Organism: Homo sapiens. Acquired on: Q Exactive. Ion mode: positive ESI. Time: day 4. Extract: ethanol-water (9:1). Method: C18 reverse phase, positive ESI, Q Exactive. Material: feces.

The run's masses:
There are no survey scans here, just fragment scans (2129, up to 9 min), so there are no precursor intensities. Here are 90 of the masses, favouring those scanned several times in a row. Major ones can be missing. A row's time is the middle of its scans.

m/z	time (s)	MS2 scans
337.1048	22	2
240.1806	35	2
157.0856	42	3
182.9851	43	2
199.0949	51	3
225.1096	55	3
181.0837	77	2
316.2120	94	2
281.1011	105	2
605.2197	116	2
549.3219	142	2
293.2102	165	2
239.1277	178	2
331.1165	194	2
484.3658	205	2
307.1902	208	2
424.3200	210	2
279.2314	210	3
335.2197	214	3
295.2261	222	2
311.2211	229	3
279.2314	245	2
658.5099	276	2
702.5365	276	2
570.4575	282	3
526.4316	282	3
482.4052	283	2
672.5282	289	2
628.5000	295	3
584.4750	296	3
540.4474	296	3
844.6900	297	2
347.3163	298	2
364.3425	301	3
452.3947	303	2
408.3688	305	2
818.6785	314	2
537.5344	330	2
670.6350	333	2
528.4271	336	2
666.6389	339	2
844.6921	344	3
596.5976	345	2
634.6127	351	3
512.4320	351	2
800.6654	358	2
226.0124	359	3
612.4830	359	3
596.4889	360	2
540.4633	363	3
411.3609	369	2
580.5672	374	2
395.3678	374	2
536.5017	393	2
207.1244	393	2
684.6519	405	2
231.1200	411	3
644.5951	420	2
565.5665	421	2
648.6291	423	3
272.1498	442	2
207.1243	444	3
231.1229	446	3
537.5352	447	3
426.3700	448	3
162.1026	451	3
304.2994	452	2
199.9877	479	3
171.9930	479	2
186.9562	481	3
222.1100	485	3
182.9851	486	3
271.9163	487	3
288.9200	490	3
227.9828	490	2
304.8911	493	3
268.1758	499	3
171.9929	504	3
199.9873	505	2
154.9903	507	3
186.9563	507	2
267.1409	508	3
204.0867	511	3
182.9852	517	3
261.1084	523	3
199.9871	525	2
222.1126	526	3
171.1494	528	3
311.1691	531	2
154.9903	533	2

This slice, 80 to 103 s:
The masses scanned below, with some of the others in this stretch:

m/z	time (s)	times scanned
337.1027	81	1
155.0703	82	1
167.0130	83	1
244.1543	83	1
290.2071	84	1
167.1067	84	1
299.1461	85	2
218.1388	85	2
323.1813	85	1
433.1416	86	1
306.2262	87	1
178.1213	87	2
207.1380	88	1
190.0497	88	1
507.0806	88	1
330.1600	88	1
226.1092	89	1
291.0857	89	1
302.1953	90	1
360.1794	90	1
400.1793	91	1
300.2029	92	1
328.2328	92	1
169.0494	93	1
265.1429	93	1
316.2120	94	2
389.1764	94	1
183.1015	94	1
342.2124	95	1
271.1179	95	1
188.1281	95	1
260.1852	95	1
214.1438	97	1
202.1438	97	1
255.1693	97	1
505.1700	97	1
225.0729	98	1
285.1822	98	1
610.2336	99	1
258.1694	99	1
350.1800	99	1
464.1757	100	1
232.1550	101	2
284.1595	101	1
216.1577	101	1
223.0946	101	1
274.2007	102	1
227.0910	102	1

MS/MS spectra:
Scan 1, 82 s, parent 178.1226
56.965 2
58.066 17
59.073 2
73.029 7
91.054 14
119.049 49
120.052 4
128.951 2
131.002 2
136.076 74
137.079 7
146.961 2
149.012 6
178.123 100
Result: The ion is C11H16NO+.
Candidates, with the chance of each:
- Deterenol, CC(C)NCC(O)c1ccc(O)cc1 as [M+H-H2O]+, p=16%
- trimethyl(phenacyl)azanium, C[N+](C)(C)CC(=O)c1ccccc1 as [M]+, p=9%
- not listed, p=75%
Annotated peaks:
- 58.066 = C3H8N+
- 91.054 = C7H7+ (loss of C4H9NO)
- 119.049 = C8H7O+ (loss of C3H9N)
- 136.076 = C8H10NO+ (loss of C3H6)
- 178.123 = C11H16NO+ precursor

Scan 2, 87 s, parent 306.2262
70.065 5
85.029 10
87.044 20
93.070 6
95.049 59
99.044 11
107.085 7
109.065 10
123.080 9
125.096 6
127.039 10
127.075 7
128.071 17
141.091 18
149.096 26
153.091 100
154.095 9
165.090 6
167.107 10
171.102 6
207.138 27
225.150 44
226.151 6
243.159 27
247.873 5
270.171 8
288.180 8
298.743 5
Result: Ion formula probably C15H32NO5+.
Annotated peaks:
- 85.029 = C4H5O2+
- 87.044 = C4H7O2+
- 93.070 = C7H9+
- 95.049 = C6H7O+
- 99.044 = C5H7O2+
- 107.085 = C8H11+
- 109.065 = C7H9O+
- 123.080 = C8H11O+
- 125.096 = C8H13O+
- 127.039 = C6H7O3+
- 127.075 = C7H11O2+
- 141.091 = C8H13O2+
- 149.096 = C10H13O+
- 153.091 = C9H13O2+
- 167.107 = C10H15O2+
- 207.138 = C13H19O2+
- 225.150 = C13H21O3+
- 243.159 = C13H23O4+

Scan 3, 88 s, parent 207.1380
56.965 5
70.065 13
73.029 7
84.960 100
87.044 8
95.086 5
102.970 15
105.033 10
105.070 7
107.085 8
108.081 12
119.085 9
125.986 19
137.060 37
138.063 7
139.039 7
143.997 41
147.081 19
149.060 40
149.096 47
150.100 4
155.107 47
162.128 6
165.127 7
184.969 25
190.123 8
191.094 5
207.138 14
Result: By mass alone: 162.128 C11H16N+, 119.085 C9H11+, 107.085 C8H11+, 105.070 C8H9+, 87.044 C4H7O2+, 73.029 C3H5O2+, 70.065 C4H8N+. No confident formula. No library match.

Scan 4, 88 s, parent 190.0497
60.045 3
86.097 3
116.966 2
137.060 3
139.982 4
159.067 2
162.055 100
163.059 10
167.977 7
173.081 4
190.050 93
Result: Likely Kynurenic acid, O=C(O)c1cc(=O)c2ccccc2[nH]1 (C10H7NO3, [M+H]+). This scan alone may not settle the call.
Candidates for C10H7NO3 [M+H]+, with the chance of each:
- Kynurenic acid, O=C(O)c1cc(=O)c2ccccc2[nH]1, p=72%
- not listed, p=28%
Annotated peaks:
- 162.055 = C9H8NO2+ (loss of CO)
- 190.050 = C10H8NO3+ precursor

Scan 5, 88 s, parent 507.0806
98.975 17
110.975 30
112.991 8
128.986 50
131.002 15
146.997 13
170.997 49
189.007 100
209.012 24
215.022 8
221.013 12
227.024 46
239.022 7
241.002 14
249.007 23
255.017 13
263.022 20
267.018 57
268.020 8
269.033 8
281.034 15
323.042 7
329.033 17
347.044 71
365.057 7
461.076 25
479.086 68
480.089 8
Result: Reads as metal adduct ion.

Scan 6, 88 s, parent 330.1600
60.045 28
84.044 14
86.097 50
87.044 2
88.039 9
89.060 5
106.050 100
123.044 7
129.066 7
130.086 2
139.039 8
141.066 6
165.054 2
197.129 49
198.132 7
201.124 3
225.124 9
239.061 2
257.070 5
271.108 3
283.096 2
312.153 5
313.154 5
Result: By mass alone: 141.066 C6H9N2O2+, 106.050 C3H8NO3+, 89.060 C4H9O2+, 88.039 C3H6NO2+, 86.097 C5H12N+, 84.044 C4H6NO+, 60.045 C2H6NO+. Formula candidates: C13H24N5O3S+, score 0.38. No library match.

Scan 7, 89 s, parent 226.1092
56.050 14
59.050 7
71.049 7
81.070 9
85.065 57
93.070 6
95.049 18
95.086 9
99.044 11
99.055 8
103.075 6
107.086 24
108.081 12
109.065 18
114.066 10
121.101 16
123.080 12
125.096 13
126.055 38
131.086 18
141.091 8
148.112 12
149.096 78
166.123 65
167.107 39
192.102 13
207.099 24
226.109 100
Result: By mass alone: 148.112 C10H14N+, 131.086 C10H11+, 121.101 C9H13+, 108.081 C7H10N+, 107.086 C8H11+, 95.086 C7H11+, 93.070 C7H9+, 81.070 C6H9+, 59.050 C3H7O+, 56.050 C3H6N+. No confident formula. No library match.

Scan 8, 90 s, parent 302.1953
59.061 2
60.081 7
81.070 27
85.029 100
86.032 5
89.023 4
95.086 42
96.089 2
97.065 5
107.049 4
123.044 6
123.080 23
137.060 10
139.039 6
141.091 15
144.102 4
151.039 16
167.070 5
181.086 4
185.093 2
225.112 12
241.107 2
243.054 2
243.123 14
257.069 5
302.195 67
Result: Lipid: CAR 8:1;O (C15H27NO5, [M+H]+).
Annotated peaks:
- 60.081 = C3H10N+
- 81.070 = C6H9+
- 85.029 = C4H5O2+
- 89.023 = C3H5O3+
- 95.086 = C7H11+
- 97.065 = C6H9O+
- 123.044 = C7H7O2+
- 123.080 = C8H11O+
- 137.060 = C8H9O2+
- 139.039 = C7H7O3+
- 141.091 = C8H13O2+
- 144.102 = C7H14NO2+
- 151.039 = C8H7O3+
- 225.112 = C12H17O4+
- 243.123 = C12H19O5+ (loss of C3H9N)
- 302.195 = C15H28NO5+ precursor

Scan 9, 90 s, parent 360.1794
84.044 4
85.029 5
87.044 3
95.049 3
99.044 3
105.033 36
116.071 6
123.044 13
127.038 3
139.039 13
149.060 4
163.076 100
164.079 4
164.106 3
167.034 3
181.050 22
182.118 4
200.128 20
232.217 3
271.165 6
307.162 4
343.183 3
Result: [M+NH4]+ of C20H22O5; best candidate, uncertain: Di(propylene glycol) dibenzoate, CC(COCC(C)OC(=O)c1ccccc1)OC(=O)c1ccccc1.
Candidates for C20H22O5 [M+NH4]+, with the chance of each:
- Di(propylene glycol) dibenzoate, CC(COCC(C)OC(=O)c1ccccc1)OC(=O)c1ccccc1, p=56%
- 3-(3-benzoyloxypropoxy)propyl benzoate, O=C(OCCCOCCCOC(=O)c1ccccc1)c1ccccc1, p=11%
- 2-(2-benzoyloxypropoxy)propyl benzoate, CC(COC(=O)c1ccccc1)OCC(C)OC(=O)c1ccccc1, p=11%
- not listed, p=22%
Annotated peaks:
- 85.029 = C4H5O2+
- 105.033 = C7H5O+
- 123.044 = C7H7O2+
- 139.039 = C7H7O3+
- 149.060 = C9H9O2+
- 163.076 = C10H11O2+
- 181.050 = C9H9O4+
- 200.128 = C10H18NO3+

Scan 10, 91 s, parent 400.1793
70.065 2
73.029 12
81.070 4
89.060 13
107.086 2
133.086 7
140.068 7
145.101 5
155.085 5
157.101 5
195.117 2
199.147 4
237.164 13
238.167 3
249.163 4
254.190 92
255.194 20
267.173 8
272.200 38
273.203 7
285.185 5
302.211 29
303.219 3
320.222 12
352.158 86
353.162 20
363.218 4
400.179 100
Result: Ion formula probably C15H30NO11+. This scan alone may not settle the call.

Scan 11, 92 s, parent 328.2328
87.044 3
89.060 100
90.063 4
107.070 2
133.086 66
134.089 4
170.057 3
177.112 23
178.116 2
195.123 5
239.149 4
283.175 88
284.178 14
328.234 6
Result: [M+NH4]+ of C14H30O7; best candidate, uncertain: CCOCCOCCOCCOCCOCCOCCO. Class: Organooxygen compounds.
Candidates for C14H30O7 [M+NH4]+, with the chance of each:
- CCOCCOCCOCCOCCOCCOCCO, p=62%
- not listed, p=38%
Annotated peaks:
- 89.060 = C4H9O2+
- 133.086 = C6H13O3+
- 177.112 = C8H17O4+
- 195.123 = C8H19O5+
- 239.149 = C10H23O6+ (loss of C4H11NO)
- 283.175 = C12H27O7+ (loss of C2H7N)
- 328.234 = C14H34NO7+ precursor

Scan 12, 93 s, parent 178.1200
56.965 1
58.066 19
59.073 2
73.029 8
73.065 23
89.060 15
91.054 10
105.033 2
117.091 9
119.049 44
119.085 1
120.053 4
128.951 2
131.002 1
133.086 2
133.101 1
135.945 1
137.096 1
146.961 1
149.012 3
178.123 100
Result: C11H16NO+; most likely C11H15NO as [M+H]+. No structure assigned.
Annotated peaks:
- 58.066 = C3H8N+
- 73.065 = C4H9O+
- 91.054 = C7H7+ (loss of C4H9NO)
- 105.033 = C7H5O+ (loss of C4H11N)
- 119.049 = C8H7O+ (loss of C3H9N)
- 178.123 = C11H16NO+ precursor

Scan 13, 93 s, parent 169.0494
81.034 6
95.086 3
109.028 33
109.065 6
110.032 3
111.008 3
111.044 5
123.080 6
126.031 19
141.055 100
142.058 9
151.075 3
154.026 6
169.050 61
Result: C8H9O4+; most likely C8H8O4 as [M+H]+. No structure assigned.
Annotated peaks:
- 81.034 = C5H5O+ (loss of C3H4O3)
- 109.028 = C6H5O2+ (loss of C2H4O2)
- 111.044 = C6H7O2+ (loss of C2H2O2)
- 126.031 = C6H6O3+•
- 141.055 = C7H9O3+ (loss of CO)
- 169.050 = C8H9O4+ precursor

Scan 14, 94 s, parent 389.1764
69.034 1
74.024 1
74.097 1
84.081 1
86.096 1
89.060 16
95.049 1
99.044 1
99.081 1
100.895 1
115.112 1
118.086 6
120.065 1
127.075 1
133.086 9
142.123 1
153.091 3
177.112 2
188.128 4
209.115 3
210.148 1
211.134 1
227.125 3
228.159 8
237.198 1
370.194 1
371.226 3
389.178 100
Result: Precursor loses C6H10O5 to 227.125, C6H12O6 to 209.115. By mass alone: 120.065 C4H10NO3+, 118.086 C5H12NO2+, 89.060 C4H9O2+, 86.096 C5H12N+, 84.081 C5H10N+, 74.097 C4H12N+, 74.024 C2H4NO2+. Formula candidates: C13H29N2O11+, score 0.14. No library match.

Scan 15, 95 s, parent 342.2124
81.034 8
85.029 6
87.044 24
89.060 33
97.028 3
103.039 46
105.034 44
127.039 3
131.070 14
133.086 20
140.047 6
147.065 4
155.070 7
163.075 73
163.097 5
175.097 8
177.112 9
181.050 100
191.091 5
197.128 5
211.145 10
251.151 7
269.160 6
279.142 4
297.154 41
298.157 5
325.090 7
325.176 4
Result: C14H32NO8+; most likely C14H28O8 as [M+NH4]+. No structure assigned.
Candidates for C14H28O8 [M+NH4]+, with the chance of each:
- CCOC(=O)COCCOCCOCCOCCOCCO, p=12%
- not listed, p=88%
Annotated peaks:
- 81.034 = C5H5O+
- 85.029 = C4H5O2+
- 87.044 = C4H7O2+
- 89.060 = C4H9O2+
- 103.039 = C4H7O3+
- 105.034 = C7H5O+
- 131.070 = C6H11O3+
- 133.086 = C6H13O3+
- 147.065 = C6H11O4+
- 155.070 = C8H11O3+
- 163.075 = C10H11O2+
- 163.097 = C7H15O4+
- 175.097 = C8H15O4+
- 177.112 = C8H17O4+
- 181.050 = C9H9O4+
- 251.151 = C11H23O6+ (loss of C3H9NO2)
- 269.160 = C11H25O7+ (loss of C3H7NO)
- 279.142 = C12H23O7+
- 297.154 = C12H25O8+ (loss of C2H7N)

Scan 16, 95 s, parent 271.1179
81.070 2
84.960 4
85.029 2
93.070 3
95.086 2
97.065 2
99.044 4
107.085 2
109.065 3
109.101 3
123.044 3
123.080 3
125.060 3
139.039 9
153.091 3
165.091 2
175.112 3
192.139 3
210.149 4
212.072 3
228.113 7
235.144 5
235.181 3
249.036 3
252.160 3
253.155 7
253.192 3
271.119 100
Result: Precursor loses HNCO to 228.113, C6H10O4 to 125.060, C6H10O5 to 109.065, C6H8O6 to 95.086. By mass alone: 109.101 C8H13+, 107.085 C8H11+, 95.086 C7H11+, 93.070 C7H9+, 85.029 C4H5O2+, 81.070 C6H9+. No confident formula. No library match.

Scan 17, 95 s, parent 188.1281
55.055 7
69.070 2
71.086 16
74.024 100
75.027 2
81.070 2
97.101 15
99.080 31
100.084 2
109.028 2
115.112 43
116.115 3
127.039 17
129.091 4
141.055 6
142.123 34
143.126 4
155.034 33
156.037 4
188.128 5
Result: [M+H]+ of C9H17NO3; best candidate, uncertain: 2-amino-4-oxononanoic acid, CCCCCC(=O)CC(N)C(=O)O. Class: Carboxylic acids and derivatives.
Candidates for C9H17NO3 [M+H]+, with the chance of each:
- 2-amino-4-oxononanoic acid, CCCCCC(=O)CC(N)C(=O)O, p=68%
- not listed, p=32%
Annotated peaks:
- 55.055 = C4H7+
- 71.086 = C5H11+
- 74.024 = C2H4NO2+
- 97.101 = C7H13+ (loss of C2H5NO3)
- 99.080 = C6H11O+ (loss of C3H7NO2)
- 115.112 = C7H15O+ (loss of C2H3NO2)
- 142.123 = C8H16NO+ (loss of CH2O2)
- 188.128 = C9H18NO3+ precursor

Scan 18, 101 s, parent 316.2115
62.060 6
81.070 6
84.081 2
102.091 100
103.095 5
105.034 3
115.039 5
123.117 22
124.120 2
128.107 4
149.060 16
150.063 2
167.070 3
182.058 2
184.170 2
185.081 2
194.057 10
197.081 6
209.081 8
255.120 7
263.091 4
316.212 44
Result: C16H30NO5+; most likely C16H29NO5 as [M+H]+. No structure assigned. This scan alone may not settle the call.
Candidates for C16H29NO5 [M+H]+, with the chance of each:
- COC(=O)CCC(=O)OCCN1C(C)(C)CC(O)CC1(C)C, p=40%
- C=C(CC(=O)OC)OOCCN1C(C)(C)CC(O)CC1(C)C, p=4%
- not listed, p=56%
Annotated peaks:
- 62.060 = C2H8NO+
- 81.070 = C6H9+
- 102.091 = C5H12NO+
- 115.039 = C5H7O3+
- 123.117 = C9H15+
- 149.060 = C9H9O2+
- 316.212 = C16H30NO5+ precursor

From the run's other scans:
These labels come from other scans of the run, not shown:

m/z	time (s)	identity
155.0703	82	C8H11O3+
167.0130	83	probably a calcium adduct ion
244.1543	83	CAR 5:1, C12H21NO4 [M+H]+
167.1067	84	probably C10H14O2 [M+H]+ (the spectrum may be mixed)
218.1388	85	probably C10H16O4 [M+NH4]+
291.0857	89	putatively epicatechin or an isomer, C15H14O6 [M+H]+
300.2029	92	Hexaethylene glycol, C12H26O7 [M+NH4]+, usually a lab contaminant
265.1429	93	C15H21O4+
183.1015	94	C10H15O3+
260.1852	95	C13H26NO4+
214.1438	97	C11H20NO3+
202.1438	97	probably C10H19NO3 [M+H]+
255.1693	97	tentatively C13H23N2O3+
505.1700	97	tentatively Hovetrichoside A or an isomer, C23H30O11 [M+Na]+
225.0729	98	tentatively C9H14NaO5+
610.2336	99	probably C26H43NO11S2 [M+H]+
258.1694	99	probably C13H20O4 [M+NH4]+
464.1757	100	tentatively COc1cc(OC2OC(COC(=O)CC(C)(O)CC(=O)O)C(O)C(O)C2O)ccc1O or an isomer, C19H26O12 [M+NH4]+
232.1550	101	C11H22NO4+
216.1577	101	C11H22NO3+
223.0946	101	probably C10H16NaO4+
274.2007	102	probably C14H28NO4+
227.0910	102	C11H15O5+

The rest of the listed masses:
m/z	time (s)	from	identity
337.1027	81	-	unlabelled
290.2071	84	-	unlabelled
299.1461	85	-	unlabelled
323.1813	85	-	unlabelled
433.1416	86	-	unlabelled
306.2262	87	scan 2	tentatively C15H32NO5+
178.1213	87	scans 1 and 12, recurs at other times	probably C11H15NO [M+H]+ (perhaps background, or a peak's tail)
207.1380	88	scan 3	unlabelled
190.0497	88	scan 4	likely Kynurenic acid, C10H7NO3 [M+H]+
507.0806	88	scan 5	probably a metal adduct ion
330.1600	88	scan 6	unlabelled
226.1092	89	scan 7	unlabelled
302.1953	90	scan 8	CAR 8:1;O, C15H27NO5 [M+H]+
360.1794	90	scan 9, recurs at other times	tentatively Di(propylene glycol) dibenzoate, C20H22O5 [M+NH4]+, usually a lab contaminant (perhaps background, or a peak's tail)
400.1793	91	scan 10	tentatively C15H30NO11+
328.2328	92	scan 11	tentatively CCOCCOCCOCCOCCOCCOCCO, C14H30O7 [M+NH4]+, usually a lab contaminant
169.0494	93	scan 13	probably C8H8O4 [M+H]+
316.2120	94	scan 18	probably C16H29NO5 [M+H]+
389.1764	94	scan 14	unlabelled
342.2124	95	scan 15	probably C14H28O8 [M+NH4]+
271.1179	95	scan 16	unlabelled
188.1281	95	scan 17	tentatively 2-amino-4-oxononanoic acid, C9H17NO3 [M+H]+
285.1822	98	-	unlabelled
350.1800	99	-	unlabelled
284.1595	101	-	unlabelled